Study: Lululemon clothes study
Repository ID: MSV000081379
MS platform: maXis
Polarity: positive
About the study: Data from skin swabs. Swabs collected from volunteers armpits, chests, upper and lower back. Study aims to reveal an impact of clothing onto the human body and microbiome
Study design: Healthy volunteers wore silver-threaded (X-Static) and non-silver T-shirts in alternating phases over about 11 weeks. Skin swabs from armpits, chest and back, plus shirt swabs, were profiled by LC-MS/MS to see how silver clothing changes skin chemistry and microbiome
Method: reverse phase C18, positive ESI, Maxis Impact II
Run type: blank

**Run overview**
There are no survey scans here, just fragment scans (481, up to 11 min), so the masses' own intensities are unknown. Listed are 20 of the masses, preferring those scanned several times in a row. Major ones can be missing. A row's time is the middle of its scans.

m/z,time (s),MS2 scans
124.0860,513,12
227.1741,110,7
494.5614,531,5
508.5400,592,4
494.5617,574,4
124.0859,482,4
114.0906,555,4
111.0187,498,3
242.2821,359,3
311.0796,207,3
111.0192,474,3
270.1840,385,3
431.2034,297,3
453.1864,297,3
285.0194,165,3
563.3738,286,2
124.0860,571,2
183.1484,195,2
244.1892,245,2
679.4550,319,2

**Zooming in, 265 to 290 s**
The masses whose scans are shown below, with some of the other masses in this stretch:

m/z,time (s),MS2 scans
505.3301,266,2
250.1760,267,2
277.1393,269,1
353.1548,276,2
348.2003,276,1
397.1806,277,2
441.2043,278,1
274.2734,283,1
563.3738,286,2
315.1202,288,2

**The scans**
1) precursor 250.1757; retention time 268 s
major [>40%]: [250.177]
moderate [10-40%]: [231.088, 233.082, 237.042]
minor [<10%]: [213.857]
Ion formula C13H25NNaO2+; adduct and structure open. Another ion of the same compound would help confirm this.

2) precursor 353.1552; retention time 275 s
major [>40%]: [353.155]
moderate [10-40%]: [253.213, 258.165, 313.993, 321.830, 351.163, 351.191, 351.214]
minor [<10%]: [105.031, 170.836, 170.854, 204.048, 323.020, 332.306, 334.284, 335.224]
Tentative composition C16H26NaO7+. Another ion of the same compound would help confirm this.

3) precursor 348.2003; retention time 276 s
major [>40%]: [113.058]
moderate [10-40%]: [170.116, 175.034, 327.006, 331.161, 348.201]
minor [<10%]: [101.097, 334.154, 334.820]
[M+NH4]+ of C16H26O7; best candidate, uncertain: Tetraethylene glycol dimethacrylate, C=C(C)C(=O)OCCOCCOCCOCCOC(=O)C(=C)C. (p = 0.65).
Candidates for C16H26O7 [M+NH4]+, with the chance of each:
- Tetraethylene glycol dimethacrylate, C=C(C)C(=O)OCCOCCOCCOCCOC(=O)C(=C)C (65%)
- something else (35%)
Fragment ions:
- 101.097 = C6H13O+
- 113.058 = C6H9O2+
- 170.116 = C9H16NO2+ (loss of C7H14O5)
- 348.201 = C16H30NO7+ precursor

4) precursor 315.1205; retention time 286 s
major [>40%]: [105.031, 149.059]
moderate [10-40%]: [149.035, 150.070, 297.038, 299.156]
C16H20NaO5+; most likely C16H20O5 as [M+Na]+. No structure assigned. (p = 0.72).
Candidates for C16H20O5 [M+Na]+, with the chance of each:
- 2-[2-(2-prop-2-ynoxyethoxy)ethoxy]ethyl benzoate, C#CCOCCOCCOCCOC(=O)c1ccccc1 (43%)
- something else (57%)
Fragment ions:
- 105.031 = C5H6NaO+

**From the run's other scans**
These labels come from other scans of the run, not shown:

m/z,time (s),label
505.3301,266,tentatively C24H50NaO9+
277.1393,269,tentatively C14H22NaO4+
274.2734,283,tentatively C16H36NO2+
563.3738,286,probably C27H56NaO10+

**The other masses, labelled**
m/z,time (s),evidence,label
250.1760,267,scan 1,probably C13H25NNaO2+
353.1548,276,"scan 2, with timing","probably [M+Na]+ of the molecule that gives 348.2003 (tentatively Tetraethylene glycol dimethacrylate), usually a lab contaminant"
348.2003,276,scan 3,"tentatively Tetraethylene glycol dimethacrylate, C16H26O7 [M+NH4]+, usually a lab contaminant"
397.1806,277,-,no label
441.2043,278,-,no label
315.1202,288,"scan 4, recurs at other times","probably C16H20O5 [M+Na]+ (perhaps background, or a peak's tail)"

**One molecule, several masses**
- At 276 s, 2 masses probably come from one molecule, tentatively Tetraethylene glycol dimethacrylate (C16H26O7), usually a lab contaminant: 348.2003 [M+NH4]+ and 353.1548 [M+Na]+.